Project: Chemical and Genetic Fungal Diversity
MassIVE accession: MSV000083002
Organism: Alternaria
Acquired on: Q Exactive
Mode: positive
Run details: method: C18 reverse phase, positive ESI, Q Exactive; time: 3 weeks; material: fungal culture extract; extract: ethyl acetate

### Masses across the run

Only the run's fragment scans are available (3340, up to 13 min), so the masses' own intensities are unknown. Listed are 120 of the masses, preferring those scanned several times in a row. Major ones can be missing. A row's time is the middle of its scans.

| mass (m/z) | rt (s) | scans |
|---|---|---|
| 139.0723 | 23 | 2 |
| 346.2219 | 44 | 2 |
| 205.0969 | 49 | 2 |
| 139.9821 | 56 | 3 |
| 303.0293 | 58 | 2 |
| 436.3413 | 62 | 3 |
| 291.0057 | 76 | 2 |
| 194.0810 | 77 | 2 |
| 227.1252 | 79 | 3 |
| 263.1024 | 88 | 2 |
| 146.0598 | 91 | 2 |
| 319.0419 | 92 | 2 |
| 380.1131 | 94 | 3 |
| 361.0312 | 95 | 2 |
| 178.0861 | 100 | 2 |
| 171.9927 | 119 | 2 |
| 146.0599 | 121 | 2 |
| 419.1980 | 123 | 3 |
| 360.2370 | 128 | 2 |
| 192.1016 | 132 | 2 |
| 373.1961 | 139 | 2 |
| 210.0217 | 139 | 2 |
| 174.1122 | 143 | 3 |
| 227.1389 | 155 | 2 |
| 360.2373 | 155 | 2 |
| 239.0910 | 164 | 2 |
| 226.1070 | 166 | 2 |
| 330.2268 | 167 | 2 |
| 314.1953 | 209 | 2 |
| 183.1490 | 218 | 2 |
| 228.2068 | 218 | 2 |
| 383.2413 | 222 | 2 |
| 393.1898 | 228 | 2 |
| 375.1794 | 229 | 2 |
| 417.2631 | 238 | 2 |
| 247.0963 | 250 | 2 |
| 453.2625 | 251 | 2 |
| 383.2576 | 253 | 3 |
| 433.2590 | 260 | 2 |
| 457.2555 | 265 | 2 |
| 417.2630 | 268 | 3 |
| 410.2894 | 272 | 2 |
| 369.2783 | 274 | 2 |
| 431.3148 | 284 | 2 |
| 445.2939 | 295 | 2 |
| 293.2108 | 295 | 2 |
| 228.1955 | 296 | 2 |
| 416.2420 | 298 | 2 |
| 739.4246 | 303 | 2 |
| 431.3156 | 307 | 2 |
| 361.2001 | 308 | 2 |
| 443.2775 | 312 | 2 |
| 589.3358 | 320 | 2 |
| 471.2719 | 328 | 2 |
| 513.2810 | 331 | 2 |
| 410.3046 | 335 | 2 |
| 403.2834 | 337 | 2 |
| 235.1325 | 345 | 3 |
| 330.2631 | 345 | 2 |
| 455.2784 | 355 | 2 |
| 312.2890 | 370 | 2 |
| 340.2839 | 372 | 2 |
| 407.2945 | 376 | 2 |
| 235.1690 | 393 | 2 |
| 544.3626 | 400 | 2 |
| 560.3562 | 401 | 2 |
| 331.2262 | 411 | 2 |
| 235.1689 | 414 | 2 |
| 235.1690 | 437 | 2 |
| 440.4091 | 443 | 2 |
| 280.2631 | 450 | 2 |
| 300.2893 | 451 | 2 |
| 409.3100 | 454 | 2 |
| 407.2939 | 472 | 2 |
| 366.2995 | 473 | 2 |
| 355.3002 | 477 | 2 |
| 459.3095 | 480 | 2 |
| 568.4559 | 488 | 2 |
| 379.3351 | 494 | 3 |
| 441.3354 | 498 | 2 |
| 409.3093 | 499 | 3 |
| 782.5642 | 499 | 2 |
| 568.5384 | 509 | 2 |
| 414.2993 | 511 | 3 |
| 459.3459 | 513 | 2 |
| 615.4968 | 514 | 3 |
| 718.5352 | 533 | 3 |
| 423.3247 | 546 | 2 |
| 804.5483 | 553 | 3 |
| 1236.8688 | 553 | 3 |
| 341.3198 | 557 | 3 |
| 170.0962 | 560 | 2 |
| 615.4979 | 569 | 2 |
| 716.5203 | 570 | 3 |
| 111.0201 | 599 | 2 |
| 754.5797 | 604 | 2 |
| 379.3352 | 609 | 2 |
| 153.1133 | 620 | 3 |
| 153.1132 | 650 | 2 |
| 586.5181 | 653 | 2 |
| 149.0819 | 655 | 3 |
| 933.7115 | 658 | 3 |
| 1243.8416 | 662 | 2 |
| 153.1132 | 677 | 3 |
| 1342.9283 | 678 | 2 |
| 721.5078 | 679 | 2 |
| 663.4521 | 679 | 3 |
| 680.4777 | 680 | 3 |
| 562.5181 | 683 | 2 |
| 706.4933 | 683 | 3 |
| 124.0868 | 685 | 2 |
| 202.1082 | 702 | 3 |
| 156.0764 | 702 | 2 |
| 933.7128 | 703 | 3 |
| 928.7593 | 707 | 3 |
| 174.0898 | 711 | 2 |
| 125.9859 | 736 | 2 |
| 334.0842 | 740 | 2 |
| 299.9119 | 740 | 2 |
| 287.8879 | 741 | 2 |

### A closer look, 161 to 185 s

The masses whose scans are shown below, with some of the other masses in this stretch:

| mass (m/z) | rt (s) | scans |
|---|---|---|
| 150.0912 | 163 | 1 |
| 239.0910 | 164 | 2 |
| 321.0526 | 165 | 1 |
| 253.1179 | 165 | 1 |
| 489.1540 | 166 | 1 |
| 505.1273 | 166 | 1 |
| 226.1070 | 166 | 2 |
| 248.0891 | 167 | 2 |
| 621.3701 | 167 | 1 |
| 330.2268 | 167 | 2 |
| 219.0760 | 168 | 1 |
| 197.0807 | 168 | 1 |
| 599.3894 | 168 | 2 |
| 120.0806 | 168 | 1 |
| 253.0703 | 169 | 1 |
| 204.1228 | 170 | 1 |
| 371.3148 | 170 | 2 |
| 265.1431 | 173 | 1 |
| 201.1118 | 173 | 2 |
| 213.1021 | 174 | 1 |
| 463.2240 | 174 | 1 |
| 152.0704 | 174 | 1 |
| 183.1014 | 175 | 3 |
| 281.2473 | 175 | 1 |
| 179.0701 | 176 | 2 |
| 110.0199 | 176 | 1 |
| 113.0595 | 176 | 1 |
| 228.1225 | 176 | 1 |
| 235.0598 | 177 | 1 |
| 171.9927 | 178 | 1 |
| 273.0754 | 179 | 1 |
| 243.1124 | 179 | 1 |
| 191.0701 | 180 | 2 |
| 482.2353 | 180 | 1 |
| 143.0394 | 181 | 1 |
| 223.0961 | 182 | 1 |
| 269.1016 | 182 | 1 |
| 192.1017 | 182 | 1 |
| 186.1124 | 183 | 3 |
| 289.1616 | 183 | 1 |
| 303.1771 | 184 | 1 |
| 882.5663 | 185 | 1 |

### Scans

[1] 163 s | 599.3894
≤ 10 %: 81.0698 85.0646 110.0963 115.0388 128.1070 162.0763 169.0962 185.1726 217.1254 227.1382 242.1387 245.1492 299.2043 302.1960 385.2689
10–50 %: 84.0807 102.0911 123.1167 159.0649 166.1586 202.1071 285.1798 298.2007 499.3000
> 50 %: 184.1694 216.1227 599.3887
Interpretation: Ion formula probably C31H55N2O9+. Estimated probability 0.67.
Annotated peaks: m/z 81.0698 C6H9+ | m/z 84.0807 C5H10N+ | m/z 85.0646 C5H9O+ | m/z 102.0911 C5H12NO+ | m/z 115.0388 C5H7O3+ | m/z 123.1167 C9H15+ | m/z 128.1070 C7H14NO+ | m/z 159.0649 C7H11O4+ | m/z 166.1586 C11H20N+ | m/z 184.1694 C11H22NO+ | m/z 202.1071 C9H16NO4+ | m/z 216.1227 C10H18NO4+ | m/z 227.1382 C11H19N2O3+ | m/z 242.1387 C12H20NO4+ | m/z 245.1492 C11H21N2O4+ | m/z 285.1798 C14H25N2O4+ | m/z 298.2007 C16H28NO4+ | m/z 302.1960 C15H28NO5+ | m/z 385.2689 C20H37N2O5+ | m/z 499.3000 C25H43N2O8+ (C6H12O lost) | m/z 599.3887 C31H55N2O9+ precursor

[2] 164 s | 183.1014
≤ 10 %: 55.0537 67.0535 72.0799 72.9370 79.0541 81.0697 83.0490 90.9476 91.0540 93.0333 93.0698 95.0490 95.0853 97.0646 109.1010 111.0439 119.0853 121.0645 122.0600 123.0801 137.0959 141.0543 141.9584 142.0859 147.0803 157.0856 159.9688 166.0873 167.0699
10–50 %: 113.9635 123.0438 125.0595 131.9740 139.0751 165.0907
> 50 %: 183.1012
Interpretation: C10H15O3+; most likely C10H14O3 as [M+H]+. No structure assigned. Estimated probability 0.88.
Annotated peaks: m/z 55.0537 C4H7+ (C6H8O3 lost) | m/z 67.0535 C5H7+ (C5H8O3 lost) | m/z 79.0541 C6H7+ (C4H8O3 lost) | m/z 81.0697 C6H9+ (C4H6O3 lost) | m/z 83.0490 C5H7O+ (C5H8O2 lost) | m/z 91.0540 C7H7+ (C3H8O3 lost) | m/z 93.0333 C6H5O+ (C4H10O2 lost) | m/z 93.0698 C7H9+ (C3H6O3 lost) | m/z 95.0490 C6H7O+ (C4H8O2 lost) | m/z 95.0853 C7H11+ (C3H4O3 lost) | m/z 97.0646 C6H9O+ (C4H6O2 lost) | m/z 109.1010 C8H13+ (C2H2O3 lost) | m/z 111.0439 C6H7O2+ (C4H8O lost) | m/z 119.0853 C9H11+ (CH2O2 + H2O lost) | m/z 121.0645 C8H9O+ (C2H6O2 lost) | m/z 123.0438 C7H7O2+ (C3H8O lost) | m/z 123.0801 C8H11O+ (C2H4O2 lost) | m/z 125.0595 C7H9O2+ (C3H6O lost) | m/z 137.0959 C9H13O+ (CH2O2 lost) | m/z 139.0751 C8H11O2+ (C2H4O lost) | m/z 141.0543 C7H9O3+ (C3H6 lost) | m/z 147.0803 C10H11O+ (2 H2O lost) | m/z 157.0856 C8H13O3+ (C2H2 lost) | m/z 165.0907 C10H13O2+ (H2O lost) | m/z 167.0699 C9H11O3+ (CH4 lost) | m/z 183.1012 C10H15O3+ precursor

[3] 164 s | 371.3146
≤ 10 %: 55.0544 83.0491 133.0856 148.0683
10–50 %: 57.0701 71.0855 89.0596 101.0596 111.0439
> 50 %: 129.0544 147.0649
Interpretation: Level 2: Di(2-ethylhexyl) adipate | C22H42O4 | [M+H]+ | CCCCC(CC)COC(=O)CCCCC(=O)OCC(CC)CCCC.
Annotated peaks: m/z 55.0544 C4H7+ | m/z 57.0701 C4H9+ from *CCCC | m/z 71.0855 C5H11+ | m/z 101.0596 C5H9O2+ | m/z 111.0439 C6H7O2+ | m/z 129.0544 C6H9O3+ | m/z 147.0649 C6H11O4+

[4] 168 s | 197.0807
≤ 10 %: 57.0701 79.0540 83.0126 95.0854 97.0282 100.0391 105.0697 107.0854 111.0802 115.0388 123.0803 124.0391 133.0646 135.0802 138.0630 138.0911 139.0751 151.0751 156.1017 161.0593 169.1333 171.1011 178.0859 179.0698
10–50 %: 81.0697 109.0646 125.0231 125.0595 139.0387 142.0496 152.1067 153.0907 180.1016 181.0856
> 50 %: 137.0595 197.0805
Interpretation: C10H13O4+; most likely C10H12O4 as [M+H]+. No structure assigned. Estimated probability 0.92.
Annotated peaks: m/z 57.0701 C4H9+ (C6H4O4 lost) | m/z 79.0540 C6H7+ (C4H6O4 lost) | m/z 81.0697 C6H9+ (C4H4O4 lost) | m/z 83.0126 C4H3O2+ (C6H10O2 lost) | m/z 95.0854 C7H11+ (C3H2O4 lost) | m/z 97.0282 C5H5O2+ (C5H8O2 lost) | m/z 105.0697 C8H9+ (C2H4O4 lost) | m/z 107.0854 C8H11+ (C2H2O4 lost) | m/z 109.0646 C7H9O+ (C3H4O3 lost) | m/z 111.0802 C7H11O+ (C3H2O3 lost) | m/z 115.0388 C5H7O3+ (C5H6O lost) | m/z 123.0803 C8H11O+ (C2H2O3 lost) | m/z 125.0231 C6H5O3+ (C4H8O lost) | m/z 125.0595 C7H9O2+ (C3H4O2 lost) | m/z 133.0646 C9H9O+ (CH2O2 + H2O lost) | m/z 135.0802 C9H11O+ (CH2O3 lost) | m/z 137.0595 C8H9O2+ (C2H4O2 lost) | m/z 139.0387 C7H7O3+ (C3H6O lost) | m/z 139.0751 C8H11O2+ (C2H2O2 lost) | m/z 151.0751 C9H11O2+ (CH2O2 lost) | m/z 153.0907 C9H13O2+ (CO2 lost) | m/z 179.0698 C10H11O3+ (H2O lost) | m/z 197.0805 C10H13O4+ precursor

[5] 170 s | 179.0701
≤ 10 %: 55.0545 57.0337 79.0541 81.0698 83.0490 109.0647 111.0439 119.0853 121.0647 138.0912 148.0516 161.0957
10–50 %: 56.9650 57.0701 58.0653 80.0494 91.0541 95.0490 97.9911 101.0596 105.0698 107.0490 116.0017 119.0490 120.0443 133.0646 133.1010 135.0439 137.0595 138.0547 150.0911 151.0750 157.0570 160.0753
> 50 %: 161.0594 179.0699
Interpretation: C10H11O3+; most likely C10H10O3 as [M+H]+. No structure assigned. Estimated probability 0.88.
Annotated peaks: m/z 55.0545 C4H7+ (C6H4O3 lost) | m/z 57.0337 C3H5O+ (C7H6O2 lost) | m/z 79.0541 C6H7+ (C4H4O3 lost) | m/z 81.0698 C6H9+ (C4H2O3 lost) | m/z 83.0490 C5H7O+ (C5H4O2 lost) | m/z 91.0541 C7H7+ (C3H4O3 lost) | m/z 95.0490 C6H7O+ (C4H4O2 lost) | m/z 105.0698 C8H9+ (C2H2O3 lost) | m/z 107.0490 C7H7O+ (C3H4O2 lost) | m/z 109.0647 C7H9O+ (C3H2O2 lost) | m/z 111.0439 C6H7O2+ (C4H4O lost) | m/z 119.0490 C8H7O+ (C2H4O2 lost) | m/z 121.0647 C8H9O+ (C2H2O2 lost) | m/z 133.0646 C9H9O+ (CH2O2 lost) | m/z 135.0439 C8H7O2+ (C2H4O lost) | m/z 137.0595 C8H9O2+ (C2H2O lost) | m/z 148.0516 C9H8O2+• | m/z 151.0750 C9H11O2+ (CO lost) | m/z 161.0594 C10H9O2+ (H2O lost) | m/z 179.0699 C10H11O3+ precursor

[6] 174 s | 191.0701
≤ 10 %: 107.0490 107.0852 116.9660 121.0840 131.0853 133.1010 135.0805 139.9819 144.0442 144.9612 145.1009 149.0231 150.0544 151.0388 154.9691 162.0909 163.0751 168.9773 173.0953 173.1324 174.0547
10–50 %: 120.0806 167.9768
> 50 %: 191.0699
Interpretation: Fragments with one fitting formula: 131.0853 C10H11+. No formula scored well. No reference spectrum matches.

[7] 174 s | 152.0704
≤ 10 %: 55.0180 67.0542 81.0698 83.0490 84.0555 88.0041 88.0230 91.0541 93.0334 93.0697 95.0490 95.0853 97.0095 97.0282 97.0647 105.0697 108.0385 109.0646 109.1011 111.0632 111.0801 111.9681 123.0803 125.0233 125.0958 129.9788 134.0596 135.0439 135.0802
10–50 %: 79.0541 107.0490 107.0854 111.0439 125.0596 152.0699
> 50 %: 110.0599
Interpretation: The ion is C8H10NO2+. Estimated probability 1.00.
Annotated peaks: m/z 67.0542 C5H7+ (C3H3NO2 lost) | m/z 79.0541 C6H7+ (C2H3NO2 lost) | m/z 81.0698 C6H9+ (C2HNO2 lost) | m/z 83.0490 C5H7O+ (C3H3NO lost) | m/z 93.0697 C7H9+ (CHNO2 lost) | m/z 95.0490 C6H7O+ (C2H3NO lost) | m/z 97.0647 C6H9O+ (C2HNO lost) | m/z 107.0490 C7H7O+ (CH3NO lost) | m/z 110.0599 C6H8NO+ (C2H2O lost) | m/z 111.0439 C6H7O2+ (C2H3N lost) | m/z 125.0596 C7H9O2+ (HCN lost) | m/z 135.0439 C8H7O2+ (NH3 lost) | m/z 152.0699 C8H10NO2+ precursor

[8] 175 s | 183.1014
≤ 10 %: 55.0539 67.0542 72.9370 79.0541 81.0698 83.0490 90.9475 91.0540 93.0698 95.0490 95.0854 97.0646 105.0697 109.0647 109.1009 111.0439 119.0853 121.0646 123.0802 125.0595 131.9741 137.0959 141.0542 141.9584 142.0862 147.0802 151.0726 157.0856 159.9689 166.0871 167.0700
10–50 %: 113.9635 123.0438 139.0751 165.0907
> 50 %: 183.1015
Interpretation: C10H15O3+; most likely C10H14O3 as [M+H]+. No structure assigned. Estimated probability 0.88.
Annotated peaks: m/z 55.0539 C4H7+ (C6H8O3 lost) | m/z 67.0542 C5H7+ (C5H8O3 lost) | m/z 79.0541 C6H7+ (C4H8O3 lost) | m/z 81.0698 C6H9+ (C4H6O3 lost) | m/z 83.0490 C5H7O+ (C5H8O2 lost) | m/z 91.0540 C7H7+ (C3H8O3 lost) | m/z 93.0698 C7H9+ (C3H6O3 lost) | m/z 95.0490 C6H7O+ (C4H8O2 lost) | m/z 95.0854 C7H11+ (C3H4O3 lost) | m/z 97.0646 C6H9O+ (C4H6O2 lost) | m/z 105.0697 C8H9+ (C2H6O3 lost) | m/z 109.0647 C7H9O+ (C3H6O2 lost) | m/z 109.1009 C8H13+ (C2H2O3 lost) | m/z 111.0439 C6H7O2+ (C4H8O lost) | m/z 119.0853 C9H11+ (CH2O2 + H2O lost) | m/z 121.0646 C8H9O+ (C2H6O2 lost) | m/z 123.0438 C7H7O2+ (C3H8O lost) | m/z 123.0802 C8H11O+ (C2H4O2 lost) | m/z 125.0595 C7H9O2+ (C3H6O lost) | m/z 137.0959 C9H13O+ (CH2O2 lost) | m/z 139.0751 C8H11O2+ (C2H4O lost) | m/z 141.0542 C7H9O3+ (C3H6 lost) | m/z 147.0802 C10H11O+ (2 H2O lost) | m/z 157.0856 C8H13O3+ (C2H2 lost) | m/z 165.0907 C10H13O2+ (H2O lost) | m/z 167.0700 C9H11O3+ (CH4 lost) | m/z 183.1015 C10H15O3+ precursor

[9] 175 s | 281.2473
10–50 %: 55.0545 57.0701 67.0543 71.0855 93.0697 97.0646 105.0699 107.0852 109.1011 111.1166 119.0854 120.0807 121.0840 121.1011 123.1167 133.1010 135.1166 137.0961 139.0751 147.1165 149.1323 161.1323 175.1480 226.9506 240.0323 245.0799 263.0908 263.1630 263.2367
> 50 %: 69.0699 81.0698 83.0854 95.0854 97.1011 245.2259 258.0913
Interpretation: Mass differences fit H2O to 263.2367, 2 H2O to 245.2259. Fragments with one fitting formula: 149.1323 C11H17+, 137.0961 C9H13O+, 135.1166 C10H15+, 123.1167 C9H15+, 111.1166 C8H15+, 109.1011 C8H13+, 107.0852 C8H11+, 97.1011 C7H13+, 97.0646 C6H9O+, 95.0854 C7H11+, 93.0697 C7H9+, 83.0854 C6H11+, 81.0698 C6H9+, 71.0855 C5H11+, 69.0699 C5H9+, 67.0543 C5H7+, 57.0701 C4H9+, 55.0545 C4H7+. No formula scored well. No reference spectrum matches.

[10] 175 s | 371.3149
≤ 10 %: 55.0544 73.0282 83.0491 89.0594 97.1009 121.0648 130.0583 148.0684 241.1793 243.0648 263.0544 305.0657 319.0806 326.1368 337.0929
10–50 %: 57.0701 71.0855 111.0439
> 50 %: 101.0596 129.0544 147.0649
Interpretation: Tentative: Di(2-ethylhexyl) adipate (C22H42O4, [M+H]+), CCCCC(CC)COC(=O)CCCCC(=O)OCC(CC)CCCC, or a close isomer.
Annotated peaks: m/z 55.0544 C4H7+ | m/z 57.0701 C4H9+ | m/z 71.0855 C5H11+ | m/z 101.0596 C5H9O2+ | m/z 111.0439 C6H7O2+ | m/z 129.0544 C6H9O3+ | m/z 147.0649 C6H11O4+ | m/z 241.1793 C14H25O3+ (C8H18O lost)

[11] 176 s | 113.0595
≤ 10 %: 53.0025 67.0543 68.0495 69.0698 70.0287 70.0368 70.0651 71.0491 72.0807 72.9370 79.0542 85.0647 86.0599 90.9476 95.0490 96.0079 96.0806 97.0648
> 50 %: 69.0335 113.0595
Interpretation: The ion is C6H9O2+. Estimated probability 1.00.
Annotated peaks: m/z 67.0543 C5H7+ (CH2O2 lost) | m/z 69.0335 C4H5O+ (C2H4O lost) | m/z 69.0698 C5H9+ (CO2 lost) | m/z 71.0491 C4H7O+ (C2H2O lost) | m/z 85.0647 C5H9O+ (CO lost) | m/z 95.0490 C6H7O+ (H2O lost) | m/z 113.0595 C6H9O2+ precursor
Ranked candidates for C6H10O3 [M+H-H2O]+: (Hydroxyethyl)methacrylate, C=C(C)C(=O)OCCO: 14% | other: 86%

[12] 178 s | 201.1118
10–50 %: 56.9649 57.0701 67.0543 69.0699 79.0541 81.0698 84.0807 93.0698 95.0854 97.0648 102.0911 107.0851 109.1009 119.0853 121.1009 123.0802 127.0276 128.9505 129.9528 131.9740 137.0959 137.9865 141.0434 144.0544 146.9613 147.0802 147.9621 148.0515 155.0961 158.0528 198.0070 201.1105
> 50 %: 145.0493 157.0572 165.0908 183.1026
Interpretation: Mass differences fit 2 H2O to 165.0908, 3 H2O to 147.0802, C4H8 to 145.0493, CH2O2 + H2O to 137.0959. Fragments with one fitting formula: 145.0493 C6H9O4+, 137.0959 C9H13O+, 123.0802 C8H11O+, 109.1009 C8H13+, 107.0851 C8H11+, 97.0648 C6H9O+, 95.0854 C7H11+, 93.0698 C7H9+, 84.0807 C5H10N+, 81.0698 C6H9+, 79.0541 C6H7+, 69.0699 C5H9+, 67.0543 C5H7+, 57.0701 C4H9+. No formula scored well. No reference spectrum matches.

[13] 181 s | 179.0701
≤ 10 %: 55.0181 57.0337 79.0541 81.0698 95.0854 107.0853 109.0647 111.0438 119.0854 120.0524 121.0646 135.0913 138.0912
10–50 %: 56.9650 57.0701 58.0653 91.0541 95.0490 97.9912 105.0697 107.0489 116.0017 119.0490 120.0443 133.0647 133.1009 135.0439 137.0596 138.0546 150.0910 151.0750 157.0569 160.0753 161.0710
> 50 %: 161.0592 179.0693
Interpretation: C10H11O3+; most likely C10H10O3 as [M+H]+. No structure assigned. Estimated probability 0.88.
Annotated peaks: m/z 55.0181 C3H3O+ (C7H8O2 lost) | m/z 57.0337 C3H5O+ (C7H6O2 lost) | m/z 79.0541 C6H7+ (C4H4O3 lost) | m/z 81.0698 C6H9+ (C4H2O3 lost) | m/z 91.0541 C7H7+ (C3H4O3 lost) | m/z 95.0490 C6H7O+ (C4H4O2 lost) | m/z 95.0854 C7H11+ (C3O3 lost) | m/z 105.0697 C8H9+ (C2H2O3 lost) | m/z 107.0489 C7H7O+ (C3H4O2 lost) | m/z 107.0853 C8H11+ (C2O3 lost) | m/z 109.0647 C7H9O+ (C3H2O2 lost) | m/z 111.0438 C6H7O2+ (C4H4O lost) | m/z 119.0490 C8H7O+ (C2H4O2 lost) | m/z 121.0646 C8H9O+ (C2H2O2 lost) | m/z 133.0647 C9H9O+ (CH2O2 lost) | m/z 135.0439 C8H7O2+ (C2H4O lost) | m/z 137.0596 C8H9O2+ (C2H2O lost) | m/z 151.0750 C9H11O2+ (CO lost) | m/z 161.0592 C10H9O2+ (H2O lost) | m/z 179.0693 C10H11O3+ precursor

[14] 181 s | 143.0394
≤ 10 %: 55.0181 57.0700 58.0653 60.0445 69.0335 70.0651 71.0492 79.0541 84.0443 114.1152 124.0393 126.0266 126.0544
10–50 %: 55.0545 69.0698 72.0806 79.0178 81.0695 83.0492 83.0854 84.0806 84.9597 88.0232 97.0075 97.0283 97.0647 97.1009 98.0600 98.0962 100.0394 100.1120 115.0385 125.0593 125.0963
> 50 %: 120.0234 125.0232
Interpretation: Fragments with one fitting formula: 98.0600 C5H8NO+, 97.0647 C6H9O+, 83.0492 C5H7O+, 81.0695 C6H9+, 79.0541 C6H7+, 71.0492 C4H7O+, 70.0651 C4H8N+, 69.0698 C5H9+, 69.0335 C4H5O+. No formula scored well. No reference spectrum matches.

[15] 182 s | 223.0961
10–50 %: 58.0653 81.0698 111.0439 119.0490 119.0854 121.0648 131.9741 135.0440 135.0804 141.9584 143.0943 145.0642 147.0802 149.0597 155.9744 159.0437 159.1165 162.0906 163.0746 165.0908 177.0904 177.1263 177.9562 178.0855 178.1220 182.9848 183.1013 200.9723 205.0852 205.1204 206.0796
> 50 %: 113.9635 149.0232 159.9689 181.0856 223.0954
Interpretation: C12H15O4+; most likely C12H14O4 as [M+H]+. No structure assigned. Estimated probability 0.95.
Annotated peaks: m/z 81.0698 C6H9+ (C6H6O4 lost) | m/z 111.0439 C6H7O2+ (C6H8O2 lost) | m/z 119.0490 C8H7O+ (C4H8O3 lost) | m/z 119.0854 C9H11+ (C3H4O4 lost) | m/z 121.0648 C8H9O+ (C4H6O3 lost) | m/z 135.0440 C8H7O2+ (C4H8O2 lost) | m/z 135.0804 C9H11O+ (C3H4O3 lost) | m/z 145.0642 C10H9O+ (C2H6O3 lost) | m/z 147.0802 C10H11O+ (C2H4O3 lost) | m/z 149.0232 C8H5O3+ (C4H10O lost) | m/z 149.0597 C9H9O2+ (C3H6O2 lost) | m/z 159.0437 C10H7O2+ | m/z 163.0746 C10H11O2+ (C2H4O2 lost) | m/z 165.0908 C10H13O2+ (C2H2O2 lost) | m/z 177.0904 C11H13O2+ (CH2O2 lost) | m/z 181.0856 C10H13O3+ (C2H2O lost) | m/z 205.0852 C12H13O3+ (H2O lost) | m/z 223.0954 C12H15O4+ precursor

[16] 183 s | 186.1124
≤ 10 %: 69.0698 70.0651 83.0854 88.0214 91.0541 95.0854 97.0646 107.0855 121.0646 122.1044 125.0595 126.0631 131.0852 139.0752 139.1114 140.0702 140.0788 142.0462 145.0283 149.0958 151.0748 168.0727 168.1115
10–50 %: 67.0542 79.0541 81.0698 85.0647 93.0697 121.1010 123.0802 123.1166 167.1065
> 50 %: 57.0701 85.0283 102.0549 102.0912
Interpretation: C9H16NO3+; most likely C9H15NO3 as [M+H]+. No structure assigned. Estimated probability 0.83.
Annotated peaks: m/z 57.0701 C4H9+ (C5H7NO3 lost) | m/z 67.0542 C5H7+ (C4H9NO3 lost) | m/z 69.0698 C5H9+ (C4H7NO3 lost) | m/z 70.0651 C4H8N+ (C5H8O3 lost) | m/z 79.0541 C6H7+ (C3H9NO3 lost) | m/z 81.0698 C6H9+ (C3H7NO3 lost) | m/z 83.0854 C6H11+ (C3H5NO3 lost) | m/z 85.0283 C4H5O2+ (C5H11NO lost) | m/z 85.0647 C5H9O+ (C4H7NO2 lost) | m/z 91.0541 C7H7+ | m/z 93.0697 C7H9+ (C2H7NO3 lost) | m/z 95.0854 C7H11+ (C2H5NO3 lost) | m/z 97.0646 C6H9O+ (C3H7NO2 lost) | m/z 102.0549 C4H8NO2+ (C5H8O lost) | m/z 102.0912 C5H12NO+ (C4H4O2 lost) | m/z 107.0855 C8H11+ (CH5NO3 lost) | m/z 121.0646 C8H9O+ | m/z 123.0802 C8H11O+ (CH5NO2 lost) | m/z 125.0595 C7H9O2+ (C2H7NO lost) | m/z 139.0752 C8H11O2+ (CH5NO lost) | m/z 140.0702 C7H10NO2+ (C2H6O lost) | m/z 151.0748 C9H11O2+ (H2O + NH3 lost)
Ranked candidates for C9H15NO3 [M+H]+: CC(=O)CC(=O)NC(=O)CC(C)C (in silico): 7% | 2-methyl-N-(3-oxobutanoyl)butanamide, CCC(C)C(=O)NC(=O)CC(C)=O: 6% | N-(3-oxobutanoyl)pentanamide, CCCCC(=O)NC(=O)CC(C)=O: 4% | other: 83%

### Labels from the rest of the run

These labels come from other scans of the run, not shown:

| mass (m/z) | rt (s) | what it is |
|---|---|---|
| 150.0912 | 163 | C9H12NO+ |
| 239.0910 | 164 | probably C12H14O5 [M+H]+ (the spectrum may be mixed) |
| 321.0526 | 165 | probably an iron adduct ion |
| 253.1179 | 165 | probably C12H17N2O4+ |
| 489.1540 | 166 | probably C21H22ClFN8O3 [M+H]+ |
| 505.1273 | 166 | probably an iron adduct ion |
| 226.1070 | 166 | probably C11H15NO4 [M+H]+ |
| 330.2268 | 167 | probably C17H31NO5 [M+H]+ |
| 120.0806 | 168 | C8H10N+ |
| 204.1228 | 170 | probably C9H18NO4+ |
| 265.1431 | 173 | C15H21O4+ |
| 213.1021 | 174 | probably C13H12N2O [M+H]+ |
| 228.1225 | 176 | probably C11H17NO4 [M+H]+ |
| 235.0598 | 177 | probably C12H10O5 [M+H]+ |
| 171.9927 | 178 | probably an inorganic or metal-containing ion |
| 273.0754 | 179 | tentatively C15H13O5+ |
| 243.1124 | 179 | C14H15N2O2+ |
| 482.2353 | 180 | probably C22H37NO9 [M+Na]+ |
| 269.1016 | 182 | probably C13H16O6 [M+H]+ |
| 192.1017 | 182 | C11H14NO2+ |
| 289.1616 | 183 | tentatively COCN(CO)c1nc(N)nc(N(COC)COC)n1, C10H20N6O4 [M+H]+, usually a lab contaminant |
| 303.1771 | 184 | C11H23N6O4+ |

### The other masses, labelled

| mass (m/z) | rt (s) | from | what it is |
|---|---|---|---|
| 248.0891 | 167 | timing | probably [M+Na]+ of the molecule that gives 226.1070 (C11H15NO4) |
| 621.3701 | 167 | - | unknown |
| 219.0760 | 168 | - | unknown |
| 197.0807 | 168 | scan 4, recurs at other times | probably C10H12O4 [M+H]+ (perhaps background, or a peak's tail) |
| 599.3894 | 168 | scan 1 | tentatively C31H55N2O9+ |
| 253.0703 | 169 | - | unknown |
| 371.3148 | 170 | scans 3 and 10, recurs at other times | putatively Di(2-ethylhexyl) adipate, C22H42O4 [M+H]+, usually a lab contaminant (perhaps background, or a peak's tail) |
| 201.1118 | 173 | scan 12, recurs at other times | unknown (perhaps background, or a peak's tail) |
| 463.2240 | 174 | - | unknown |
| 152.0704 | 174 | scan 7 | C8H10NO2+ |
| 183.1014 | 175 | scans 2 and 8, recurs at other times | probably C10H14O3 [M+H]+ (perhaps background, or a peak's tail) |
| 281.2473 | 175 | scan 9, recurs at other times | unknown (perhaps background, or a peak's tail) |
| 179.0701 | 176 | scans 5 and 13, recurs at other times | probably C10H10O3 [M+H]+ (perhaps background, or a peak's tail) |
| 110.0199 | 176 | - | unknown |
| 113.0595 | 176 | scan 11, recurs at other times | C6H9O2+ (perhaps background, or a peak's tail) |
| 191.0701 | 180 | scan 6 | unknown |
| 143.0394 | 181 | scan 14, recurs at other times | unknown (perhaps background, or a peak's tail) |
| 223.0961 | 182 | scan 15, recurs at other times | probably C12H14O4 [M+H]+ (perhaps background, or a peak's tail) |
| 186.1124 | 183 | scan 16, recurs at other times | probably C9H15NO3 [M+H]+ (perhaps background, or a peak's tail) |
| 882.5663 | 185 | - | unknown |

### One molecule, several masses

- At 166 s, 2 masses probably come from one molecule, C11H15NO4: 226.1070 [M+H]+ and 248.0891 [M+Na]+.